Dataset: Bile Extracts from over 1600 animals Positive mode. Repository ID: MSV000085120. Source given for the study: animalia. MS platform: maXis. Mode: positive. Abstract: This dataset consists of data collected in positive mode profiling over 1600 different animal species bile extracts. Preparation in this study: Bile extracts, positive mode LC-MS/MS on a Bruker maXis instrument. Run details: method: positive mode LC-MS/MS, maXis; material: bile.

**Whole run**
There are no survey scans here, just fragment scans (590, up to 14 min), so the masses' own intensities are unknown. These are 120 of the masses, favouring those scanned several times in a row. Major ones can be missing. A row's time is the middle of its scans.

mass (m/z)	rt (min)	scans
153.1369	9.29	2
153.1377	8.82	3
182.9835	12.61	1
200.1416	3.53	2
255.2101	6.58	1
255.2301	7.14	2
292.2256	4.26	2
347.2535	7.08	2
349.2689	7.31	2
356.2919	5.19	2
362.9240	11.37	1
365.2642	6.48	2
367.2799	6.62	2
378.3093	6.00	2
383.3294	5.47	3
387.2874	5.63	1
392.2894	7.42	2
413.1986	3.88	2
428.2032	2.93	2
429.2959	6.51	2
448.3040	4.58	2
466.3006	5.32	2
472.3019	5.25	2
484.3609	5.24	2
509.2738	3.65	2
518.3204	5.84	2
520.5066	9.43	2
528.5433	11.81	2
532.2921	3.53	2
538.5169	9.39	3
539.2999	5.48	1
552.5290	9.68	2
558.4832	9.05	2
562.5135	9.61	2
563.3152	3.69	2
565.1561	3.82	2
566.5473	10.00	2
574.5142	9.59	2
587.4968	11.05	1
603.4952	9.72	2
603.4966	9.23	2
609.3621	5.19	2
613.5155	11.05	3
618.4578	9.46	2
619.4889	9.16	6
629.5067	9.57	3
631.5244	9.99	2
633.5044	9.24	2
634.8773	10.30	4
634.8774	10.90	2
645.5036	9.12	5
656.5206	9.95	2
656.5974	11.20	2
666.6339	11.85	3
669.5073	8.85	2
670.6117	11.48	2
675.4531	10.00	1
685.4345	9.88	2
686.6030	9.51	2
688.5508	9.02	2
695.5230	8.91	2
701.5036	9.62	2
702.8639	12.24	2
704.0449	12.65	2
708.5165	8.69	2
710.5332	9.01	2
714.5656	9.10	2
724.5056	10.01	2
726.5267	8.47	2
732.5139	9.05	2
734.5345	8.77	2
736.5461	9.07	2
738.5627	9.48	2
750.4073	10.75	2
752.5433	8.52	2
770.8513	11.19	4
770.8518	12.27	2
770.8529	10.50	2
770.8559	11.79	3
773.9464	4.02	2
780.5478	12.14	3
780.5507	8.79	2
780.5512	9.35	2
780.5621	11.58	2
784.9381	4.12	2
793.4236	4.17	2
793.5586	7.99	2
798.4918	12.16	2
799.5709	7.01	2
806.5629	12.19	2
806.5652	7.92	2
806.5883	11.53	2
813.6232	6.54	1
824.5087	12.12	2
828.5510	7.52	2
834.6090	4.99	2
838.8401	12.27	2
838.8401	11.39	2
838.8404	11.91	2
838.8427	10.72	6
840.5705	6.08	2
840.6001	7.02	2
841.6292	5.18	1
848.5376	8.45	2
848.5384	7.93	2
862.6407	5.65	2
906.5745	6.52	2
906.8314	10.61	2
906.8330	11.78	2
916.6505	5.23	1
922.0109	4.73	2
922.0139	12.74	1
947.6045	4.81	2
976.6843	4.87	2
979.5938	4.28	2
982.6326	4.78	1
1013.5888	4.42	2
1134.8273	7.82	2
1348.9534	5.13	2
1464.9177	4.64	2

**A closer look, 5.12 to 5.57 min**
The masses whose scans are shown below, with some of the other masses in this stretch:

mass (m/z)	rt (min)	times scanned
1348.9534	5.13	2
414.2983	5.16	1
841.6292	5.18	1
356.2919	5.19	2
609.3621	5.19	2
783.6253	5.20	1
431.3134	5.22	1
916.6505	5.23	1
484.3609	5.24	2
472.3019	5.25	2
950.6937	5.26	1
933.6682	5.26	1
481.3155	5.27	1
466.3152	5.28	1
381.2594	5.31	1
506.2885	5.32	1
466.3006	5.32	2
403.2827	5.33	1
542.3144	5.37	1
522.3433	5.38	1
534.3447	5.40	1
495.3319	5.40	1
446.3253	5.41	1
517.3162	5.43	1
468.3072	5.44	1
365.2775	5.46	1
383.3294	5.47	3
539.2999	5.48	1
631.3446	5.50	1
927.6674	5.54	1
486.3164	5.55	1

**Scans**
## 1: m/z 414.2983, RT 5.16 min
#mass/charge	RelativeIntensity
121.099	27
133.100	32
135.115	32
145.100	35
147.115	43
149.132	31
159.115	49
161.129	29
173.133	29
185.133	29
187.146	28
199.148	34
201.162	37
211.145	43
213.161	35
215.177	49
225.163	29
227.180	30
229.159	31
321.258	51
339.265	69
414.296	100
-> Ion formula C26H40NO3+; adduct and structure open.
Annotated peaks:
414.296 precursor
339.265 C24H35O+ (C2H5NO2 lost)
321.258 C24H33+ (C2H7NO3 lost)
229.159 C16H21O+
227.180 C17H23+
225.163 C17H21+
215.177 C16H23+
213.161 C16H21+
211.145 C16H19+
201.162 C15H21+
199.148 C15H19+
187.146 C14H19+
185.133 C14H17+
173.133 C13H17+
159.115 C12H15+
149.132 C11H17+
147.115 C11H15+
145.100 C11H13+
135.115 C10H15+
133.100 C10H13+
121.099 C9H13+

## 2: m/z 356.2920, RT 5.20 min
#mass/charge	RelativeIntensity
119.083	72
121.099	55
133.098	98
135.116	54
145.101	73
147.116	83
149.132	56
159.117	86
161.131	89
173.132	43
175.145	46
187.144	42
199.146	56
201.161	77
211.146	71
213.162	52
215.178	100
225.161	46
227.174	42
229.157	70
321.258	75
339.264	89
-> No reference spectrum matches. Ranked ion formulas (unconfirmed): C19H38N3O3+ 0.34; C22H39NNaO+ 0.08. Precursor loses NH3 to 339.264.

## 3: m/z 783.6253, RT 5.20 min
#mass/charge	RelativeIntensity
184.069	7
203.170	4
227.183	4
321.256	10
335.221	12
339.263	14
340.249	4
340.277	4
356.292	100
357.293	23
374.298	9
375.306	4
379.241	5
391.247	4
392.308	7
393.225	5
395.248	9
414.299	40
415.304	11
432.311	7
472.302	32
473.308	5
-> Best ion formula, uncertain: C48H83N2O6+. A better scan would help confirm this.
Annotated peaks:
472.302 C28H42NO5+
432.311 C26H42NO4+
414.299 C26H40NO3+
393.225 C22H33O6+
391.247 C23H35O5+
379.241 C29H31+
356.292 C24H38NO+
335.221 C20H31O4+
321.256 C24H33+
Chance of each structure for C24H41NO3 [2M+H]+:
CC(CCC(N)=O)C1CCC2C3C(O)CC4CC(O)CCC4(C)C3CCC12C 0.15
CC(CCC(N)=O)C1CCC2C3CC(O)C4CC(O)CCC4(C)C3CCC12C (in silico) 0.12
something else 0.73

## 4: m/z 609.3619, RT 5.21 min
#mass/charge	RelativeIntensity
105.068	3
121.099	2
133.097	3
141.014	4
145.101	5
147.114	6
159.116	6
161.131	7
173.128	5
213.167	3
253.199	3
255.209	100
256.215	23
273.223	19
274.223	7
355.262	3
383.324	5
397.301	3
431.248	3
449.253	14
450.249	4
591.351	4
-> Ion C33H53O10+, likely [M+H]+ of C33H52O10; structure open.
Annotated peaks:
591.351 C33H51O9+ (H2O lost)
449.253 C25H37O7+
383.324 C27H43O+
255.209 C19H27+
161.131 C12H17+
159.116 C12H15+
145.101 C11H13+

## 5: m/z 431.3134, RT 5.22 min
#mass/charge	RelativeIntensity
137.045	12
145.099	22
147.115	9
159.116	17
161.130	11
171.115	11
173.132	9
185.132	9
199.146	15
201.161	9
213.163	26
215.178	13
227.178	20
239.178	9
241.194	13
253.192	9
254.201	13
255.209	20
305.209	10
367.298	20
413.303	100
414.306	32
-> Ion formula C27H43O4+; adduct and structure open.
Annotated peaks:
413.303 C27H41O3+ (H2O lost)
367.298 C26H39O+ (CH2O2 + H2O lost)
305.209 C19H29O3+
255.209 C19H27+
253.192 C19H25+
241.194 C18H25+
239.178 C18H23+
227.178 C17H23+
215.178 C16H23+
213.163 C16H21+
201.161 C15H21+
199.146 C15H19+
185.132 C14H17+
173.132 C13H17+
171.115 C13H15+
161.130 C12H17+
159.116 C12H15+
147.115 C11H15+
145.099 C11H13+

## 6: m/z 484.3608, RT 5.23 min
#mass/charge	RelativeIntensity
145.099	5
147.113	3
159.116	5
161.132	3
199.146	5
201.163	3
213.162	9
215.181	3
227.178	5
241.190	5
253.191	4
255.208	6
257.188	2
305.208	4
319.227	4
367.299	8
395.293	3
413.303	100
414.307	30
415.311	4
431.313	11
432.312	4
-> Ion C27H50NO6+, likely [M+NH4]+ of C27H46O6; structure open. Likely class: Steroids and steroid derivatives.
Annotated peaks:
431.313 C27H43O4+ (2 H2O + NH3 lost)
413.303 C27H41O3+
367.299 C26H39O+
255.208 C19H27+
227.178 C17H23+
213.162 C16H21+
199.146 C15H19+
159.116 C12H15+
145.099 C11H13+
Chance of each structure for C27H46O6 [M+NH4]+:
CC(CCC(O)C(C)C(=O)O)C1CCC2C3C(O)CC4CC(O)CCC4(C)C3CC(O)C12C 0.13
CC(CCCC(C)(O)C(=O)O)C1CCC2C3C(O)CC4CC(O)CCC4(C)C3CC(O)C12C 0.11
CC(CCC(O)C(C)C(=O)O)C1C(O)CC2C3C(O)CC4CC(O)CCC4(C)C3CCC21C 0.03
something else 0.73

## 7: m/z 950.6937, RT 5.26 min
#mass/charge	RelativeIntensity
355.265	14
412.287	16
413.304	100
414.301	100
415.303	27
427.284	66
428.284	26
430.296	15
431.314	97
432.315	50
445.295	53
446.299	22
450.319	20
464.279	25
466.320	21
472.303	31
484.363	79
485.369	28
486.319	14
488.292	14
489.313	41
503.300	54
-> Comes out with scan 6, and the two masses fit one molecule, C27H46O6, as [M+NH4]+ there and [2M+NH4]+ here. [2M+NH4]+ of C27H46O6; a weak lead is CC(CCCC(CO)C(=O)O)C1CCC2C3C(O)CC4CC(O)CCC4(C)C3CC(O)C12C or something close to it. This ion alone may not settle the call.
Annotated peaks:
484.363 C27H50NO6+
472.303 C28H42NO5+
450.319 C26H44NO5+
445.295 C27H41O5+
431.314 C27H43O4+
430.296 C26H40NO4+
428.284 C19H42NO9+
414.301 C26H40NO3+
413.304 C27H41O3+
355.265 C24H35O2+

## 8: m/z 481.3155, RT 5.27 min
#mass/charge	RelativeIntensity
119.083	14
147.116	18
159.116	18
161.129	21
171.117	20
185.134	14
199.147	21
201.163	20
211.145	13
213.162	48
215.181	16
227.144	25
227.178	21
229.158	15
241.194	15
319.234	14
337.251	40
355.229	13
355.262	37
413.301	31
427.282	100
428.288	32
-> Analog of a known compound (COC(=O)CCC(C)C1CC(O)C2C3C(O)CC4CC(O)CCC4(C)C3CCC12C); mass difference +58.0055, +C2H2O2. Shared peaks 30, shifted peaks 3. So [M+H]+ of C27H44O7. The formula is firmer than the structure.
Annotated peaks:
427.282 C27H39O4+ (3 H2O lost)
337.251 C24H33O+
241.194 C18H25+
229.158 C16H21O+
227.178 C17H23+
227.144 C16H19O+
215.181 C16H23+
213.162 C16H21+
211.145 C16H19+
201.163 C15H21+
199.147 C15H19+
185.134 C14H17+
171.117 C13H15+
159.116 C12H15+
147.116 C11H15+

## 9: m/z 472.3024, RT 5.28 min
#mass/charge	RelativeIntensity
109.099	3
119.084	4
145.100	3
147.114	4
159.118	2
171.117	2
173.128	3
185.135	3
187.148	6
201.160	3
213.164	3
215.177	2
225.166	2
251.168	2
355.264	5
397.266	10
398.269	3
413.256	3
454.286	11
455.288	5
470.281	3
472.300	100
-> Best ion formula, uncertain: C26H43NNaO5+. A better scan would help confirm this.
Annotated peaks:
472.300 precursor
454.286 C26H41NNaO4+ (H2O lost)
397.266 C24H38NaO3+ (C2H5NO2 lost)
355.264 C24H35O2+
213.164 C16H21+
187.148 C14H19+
171.117 C13H15+
145.100 C11H13+
119.084 C9H11+
Chance of each structure for C26H43NO5 [M+Na]+:
glycodeoxycholic acid, CC(CCC(=O)NCC(=O)O)C1CCC2C3CCC4CC(O)CCC4(C)C3CC(O)C12C 0.18
Glycohyodeoxycholic acid, CC(CCC(=O)NCC(=O)O)C1CCC2C3CC(O)C4CC(O)CCC4(C)C3CCC12C 0.04
something else 0.78

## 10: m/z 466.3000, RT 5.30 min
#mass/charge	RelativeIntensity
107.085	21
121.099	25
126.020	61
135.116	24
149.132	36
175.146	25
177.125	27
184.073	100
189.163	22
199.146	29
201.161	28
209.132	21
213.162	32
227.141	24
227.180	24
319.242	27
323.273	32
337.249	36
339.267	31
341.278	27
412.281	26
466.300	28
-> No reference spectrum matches. Ranked ion formulas (unconfirmed): C26H44NO4S+ 0.23.

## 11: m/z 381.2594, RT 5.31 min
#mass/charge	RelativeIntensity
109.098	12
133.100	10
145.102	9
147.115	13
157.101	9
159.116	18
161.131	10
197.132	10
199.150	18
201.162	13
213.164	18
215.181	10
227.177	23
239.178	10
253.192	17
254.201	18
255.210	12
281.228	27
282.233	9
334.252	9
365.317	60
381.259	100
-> Ion C20H38NaO5+, likely [M+Na]+ of C20H38O5; structure open. This ion alone may not settle the call.
Annotated peaks:
381.259 precursor
255.210 C19H27+
239.178 C18H23+
227.177 C17H23+
197.132 C15H17+
159.116 C12H15+
157.101 C12H13+
145.102 C11H13+

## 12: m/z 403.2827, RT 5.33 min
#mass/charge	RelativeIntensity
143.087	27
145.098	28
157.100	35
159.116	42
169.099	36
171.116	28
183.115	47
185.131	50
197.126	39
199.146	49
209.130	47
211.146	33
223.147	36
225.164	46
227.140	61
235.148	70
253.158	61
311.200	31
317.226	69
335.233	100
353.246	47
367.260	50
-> Ion formula C25H39O4+; adduct and structure open. Likely class: Steroids and steroid derivatives.
Annotated peaks:
367.260 C25H35O2+ (2 H2O lost)
353.246 C24H33O2+
335.233 C24H31O+
317.226 C24H29+
227.140 C16H19O+
225.164 C17H21+
211.146 C16H19+
209.130 C16H17+
199.146 C15H19+
185.131 C14H17+
183.115 C14H15+
171.116 C13H15+
169.099 C13H13+
159.116 C12H15+
157.100 C12H13+
Chance of each structure:
COC(=O)CCC(C)C1CCC2C3C(=O)CC4CC(O)CCC4(C)C3CC(O)C12C as [M+H-H2O]+ 0.38
COC(=O)CCC(C)C1CC(O)C2C3C(O)CC4CC(O)CCC4(C)C3CC(O)C12C as [M+H-2H2O]+ 0.10
something else 0.52

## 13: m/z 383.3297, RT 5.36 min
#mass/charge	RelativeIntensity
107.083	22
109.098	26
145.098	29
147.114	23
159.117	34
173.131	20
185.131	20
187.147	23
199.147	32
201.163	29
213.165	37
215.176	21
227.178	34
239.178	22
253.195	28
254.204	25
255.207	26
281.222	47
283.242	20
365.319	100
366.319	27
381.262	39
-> Ion C27H43O+, likely [M+H-2H2O]+ of C27H46O3; structure open.
Annotated peaks:
365.319 C27H41+ (H2O lost)
283.242 C21H31+
281.222 C21H29+
255.207 C19H27+
253.195 C19H25+
239.178 C18H23+
227.178 C17H23+
213.165 C16H21+
201.163 C15H21+
199.147 C15H19+
187.147 C14H19+
185.131 C14H17+
173.131 C13H17+
159.117 C12H15+
147.114 C11H15+
107.083 C8H11+
Chance of each structure for C27H46O3 [M+H-2H2O]+:
CC(C)=CCCC(C)C1CCC2C3C(O)CC4CC(O)CCC4(C)C3CC(O)C12C 0.11
something else 0.89

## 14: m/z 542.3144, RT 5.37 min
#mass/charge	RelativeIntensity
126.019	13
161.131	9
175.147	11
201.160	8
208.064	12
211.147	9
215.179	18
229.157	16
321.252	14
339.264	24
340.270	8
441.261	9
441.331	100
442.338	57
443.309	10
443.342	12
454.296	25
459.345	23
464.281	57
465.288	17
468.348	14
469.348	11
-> Best ion formula, uncertain: C28H48NO7S+.
Annotated peaks:
465.288 C23H45O7S+ (C5H3N lost)
464.281 C26H42NO4S+ (C2H6O3 lost)
443.309 C28H43O4+
442.338 C25H48NO3S+ (C3O4 lost)
339.264 C24H35O+
229.157 C16H21O+
211.147 C16H19+
208.064 C7H14NO4S+
175.147 C13H19+
161.131 C12H17+
126.019 C5H4NO3+
Chance of each structure for C28H47NO7S [M+H]+:
CC(=O)OC1CCC2(C)C(C1)CC(O)C1C2CCC2(C)C(C(C)CCC(=O)NCCS(=O)(=O)O)CCC12 0.40
something else 0.60

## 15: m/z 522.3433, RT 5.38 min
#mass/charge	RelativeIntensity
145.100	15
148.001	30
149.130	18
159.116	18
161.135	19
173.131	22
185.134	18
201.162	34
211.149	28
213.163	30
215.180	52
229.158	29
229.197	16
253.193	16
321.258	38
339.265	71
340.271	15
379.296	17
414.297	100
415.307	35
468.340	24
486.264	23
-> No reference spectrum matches. Ranked ion formulas (unconfirmed): C29H48NO7+ 0.45.

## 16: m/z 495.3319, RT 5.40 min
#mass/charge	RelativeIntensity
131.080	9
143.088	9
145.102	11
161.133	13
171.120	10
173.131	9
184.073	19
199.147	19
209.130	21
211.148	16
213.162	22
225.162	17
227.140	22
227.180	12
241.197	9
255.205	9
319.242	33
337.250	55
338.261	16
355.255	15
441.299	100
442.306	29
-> [M+H]+ of C28H46O7; best candidate, uncertain: CCOC(=O)COC(=O)CCC(C)C1CCC2C3C(O)CC4CC(O)CCC4(C)C3CC(O)C12C.
Annotated peaks:
441.299 C28H41O4+ (3 H2O lost)
227.180 C17H23+
227.140 C16H19O+
225.162 C17H21+
213.162 C16H21+
211.148 C16H19+
209.130 C16H17+
199.147 C15H19+
173.131 C13H17+
161.133 C12H17+
145.102 C11H13+
Chance of each structure for C28H46O7 [M+H]+:
CCOC(=O)COC(=O)CCC(C)C1CCC2C3C(O)CC4CC(O)CCC4(C)C3CC(O)C12C 0.54
CC(CCCOC(=O)CCC(=O)O)C1CCC2C3C(O)CC4CC(O)CCC4(C)C3CC(O)C12C 0.04
CCOC(=O)OC1CCC2(C)C(C1)CC(O)C1C2CC(O)C2(C)C(C(C)CCC(=O)OC)CCC12 0.04
something else 0.38

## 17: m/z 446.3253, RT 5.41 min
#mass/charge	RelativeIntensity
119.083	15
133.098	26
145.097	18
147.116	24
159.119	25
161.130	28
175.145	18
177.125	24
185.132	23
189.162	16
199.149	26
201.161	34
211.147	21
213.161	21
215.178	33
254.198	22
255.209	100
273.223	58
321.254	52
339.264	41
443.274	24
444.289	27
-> Ion formula C27H44NO4+; adduct and structure open.
Annotated peaks:
339.264 C24H35O+
321.254 C24H33+
273.223 C19H29O+
255.209 C19H27+
215.178 C16H23+
213.161 C16H21+
211.147 C16H19+
201.161 C15H21+
199.149 C15H19+
189.162 C14H21+
185.132 C14H17+
177.125 C12H17O+
175.145 C13H19+
161.130 C12H17+
147.116 C11H15+
119.083 C9H11+

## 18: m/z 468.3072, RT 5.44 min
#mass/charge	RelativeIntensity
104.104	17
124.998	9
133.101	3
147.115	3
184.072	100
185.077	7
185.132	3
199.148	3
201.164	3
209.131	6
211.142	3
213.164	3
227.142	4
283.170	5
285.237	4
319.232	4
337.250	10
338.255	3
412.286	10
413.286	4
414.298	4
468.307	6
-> Ion formula C22H47NO7P+; adduct and structure open.
Annotated peaks:
468.307 precursor
414.298 C19H45NO6P+ (C3H2O lost)
337.250 C17H38O4P+
184.072 C5H15NO4P+
124.998 C2H6O4P+

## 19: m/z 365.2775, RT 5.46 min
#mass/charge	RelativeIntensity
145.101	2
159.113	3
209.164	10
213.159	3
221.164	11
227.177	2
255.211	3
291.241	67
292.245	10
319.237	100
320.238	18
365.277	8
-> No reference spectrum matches. Ranked ion formulas (unconfirmed): C21H37N2O3+ 0.38. Precursor loses C2H6O to 319.237.

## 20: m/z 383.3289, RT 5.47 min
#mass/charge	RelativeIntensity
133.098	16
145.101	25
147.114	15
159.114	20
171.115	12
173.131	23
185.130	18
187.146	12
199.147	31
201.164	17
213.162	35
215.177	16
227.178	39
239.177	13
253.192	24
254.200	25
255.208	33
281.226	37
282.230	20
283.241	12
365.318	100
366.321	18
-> Ion formula C27H43O+; adduct and structure open. Likely class: Steroids and steroid derivatives.
Annotated peaks:
365.318 C27H41+ (H2O lost)
283.241 C21H31+
281.226 C21H29+
255.208 C19H27+
253.192 C19H25+
239.177 C18H23+
227.178 C17H23+
215.177 C16H23+
213.162 C16H21+
201.164 C15H21+
199.147 C15H19+
187.146 C14H19+
185.130 C14H17+
173.131 C13H17+
171.115 C13H15+
145.101 C11H13+

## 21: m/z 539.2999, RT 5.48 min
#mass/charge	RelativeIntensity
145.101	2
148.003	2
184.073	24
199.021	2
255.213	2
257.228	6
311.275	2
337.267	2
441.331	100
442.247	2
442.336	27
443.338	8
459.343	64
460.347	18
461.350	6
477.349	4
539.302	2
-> Comes out with scan 16, and the two masses fit one molecule, C28H46O7, as [M+H]+ there and [M+2Na-H]+ here. Going by this scan only: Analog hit: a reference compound | CC(CCC(CCO)OS(=O)(=O)O)C1CCC2C3C(O)CC4CC(O)CCC4(C)C3CC(O)C12C | [M+Na]+ | delta -1.9793 | +CH2 -O. 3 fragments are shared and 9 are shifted. Ion C27H48NaO7S+, neutral C27H48O7S. The scaffold is a hypothesis.
Annotated peaks:
539.302 precursor
459.343 C27H48NaO4+ (SO3 lost)
441.331 C27H46NaO3+ (H2O4S lost)
255.213 C16H31S+
145.101 C11H13+

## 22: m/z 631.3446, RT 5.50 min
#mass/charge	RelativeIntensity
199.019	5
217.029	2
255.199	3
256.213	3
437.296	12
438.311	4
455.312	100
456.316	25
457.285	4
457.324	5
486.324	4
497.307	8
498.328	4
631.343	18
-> Ion C33H52NaO10+, likely [M+Na]+ of C33H52O10; structure open.
Annotated peaks:
631.343 precursor
437.296 C27H42NaO3+

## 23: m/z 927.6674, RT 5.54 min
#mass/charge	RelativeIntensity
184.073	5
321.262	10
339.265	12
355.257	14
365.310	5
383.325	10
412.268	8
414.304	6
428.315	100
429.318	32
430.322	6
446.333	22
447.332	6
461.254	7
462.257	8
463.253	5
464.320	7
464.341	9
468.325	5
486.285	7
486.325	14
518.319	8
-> Best ion formula, uncertain: C54H91N2O10+.
Annotated peaks:
486.325 C22H48NO10+
486.285 C28H40NO6+
464.320 C23H46NO8+
462.257 C29H36NO4+
428.315 C27H42NO3+
412.268 C22H38NO6+
355.257 C19H35N2O4+
321.262 C17H37O5+

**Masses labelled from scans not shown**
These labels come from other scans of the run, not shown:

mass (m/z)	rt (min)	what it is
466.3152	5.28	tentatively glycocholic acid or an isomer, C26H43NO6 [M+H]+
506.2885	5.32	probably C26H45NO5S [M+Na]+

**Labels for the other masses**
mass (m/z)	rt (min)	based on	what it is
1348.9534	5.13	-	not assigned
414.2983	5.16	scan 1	C26H40NO3+
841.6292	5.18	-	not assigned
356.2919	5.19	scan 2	not assigned
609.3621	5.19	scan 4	probably C33H52O10 [M+H]+
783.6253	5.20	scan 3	tentatively C48H83N2O6+
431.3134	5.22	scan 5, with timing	probably [M+H-2H2O]+ of the molecule that gives 950.6937 (C27H46O6)
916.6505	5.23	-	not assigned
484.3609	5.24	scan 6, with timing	probably [M+NH4]+ of the molecule that gives 950.6937 (C27H46O6)
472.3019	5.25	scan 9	tentatively C26H43NNaO5+
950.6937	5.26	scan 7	tentatively CC(CCCC(CO)C(=O)O)C1CCC2C3C(O)CC4CC(O)CCC4(C)C3CC(O)C12C or an isomer, C27H46O6 [2M+NH4]+
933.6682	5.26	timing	probably [2M+H]+ of the molecule that gives 950.6937 (C27H46O6)
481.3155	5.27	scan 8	probably C27H44O7 [M+H]+
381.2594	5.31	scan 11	probably C20H38O5 [M+Na]+
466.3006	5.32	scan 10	not assigned
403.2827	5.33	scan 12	C25H39O4+
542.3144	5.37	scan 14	tentatively C28H48NO7S+
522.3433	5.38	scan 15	not assigned
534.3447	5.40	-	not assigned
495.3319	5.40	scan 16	tentatively CCOC(=O)COC(=O)CCC(C)C1CCC2C3C(O)CC4CC(O)CCC4(C)C3CC(O)C12C, C28H46O7 [M+H]+
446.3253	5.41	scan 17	C27H44NO4+
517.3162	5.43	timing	probably [M+Na]+ of the molecule that gives 495.3319 (C28H46O7)
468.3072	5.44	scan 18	C22H47NO7P+
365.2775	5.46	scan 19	not assigned
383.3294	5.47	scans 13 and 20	probably C27H46O3 [M+H-2H2O]+
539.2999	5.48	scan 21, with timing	probably C27H48O7S [M+Na]+, though it may just be [M+2Na-H]+ of the molecule that gives 495.3319 (C28H46O7)
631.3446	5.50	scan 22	probably C33H52O10 [M+Na]+
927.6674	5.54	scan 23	tentatively C54H91N2O10+
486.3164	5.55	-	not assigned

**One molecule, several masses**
- At 5.26 min, 4 masses probably come from one molecule, tentatively CC(CCCC(CO)C(=O)O)C1CCC2C3C(O)CC4CC(O)CCC4(C)C3CC(O)C12C or an isomer (C27H46O6): 950.6937 [2M+NH4]+, 484.3609 [M+NH4]+, 431.3134 [M+H-2H2O]+ and 933.6682 [2M+H]+.
- At 5.40 min, 2 masses probably come from one molecule, tentatively CCOC(=O)COC(=O)CCC(C)C1CCC2C3C(O)CC4CC(O)CCC4(C)C3CC(O)C12C (C28H46O7): 495.3319 [M+H]+ and 517.3162 [M+Na]+.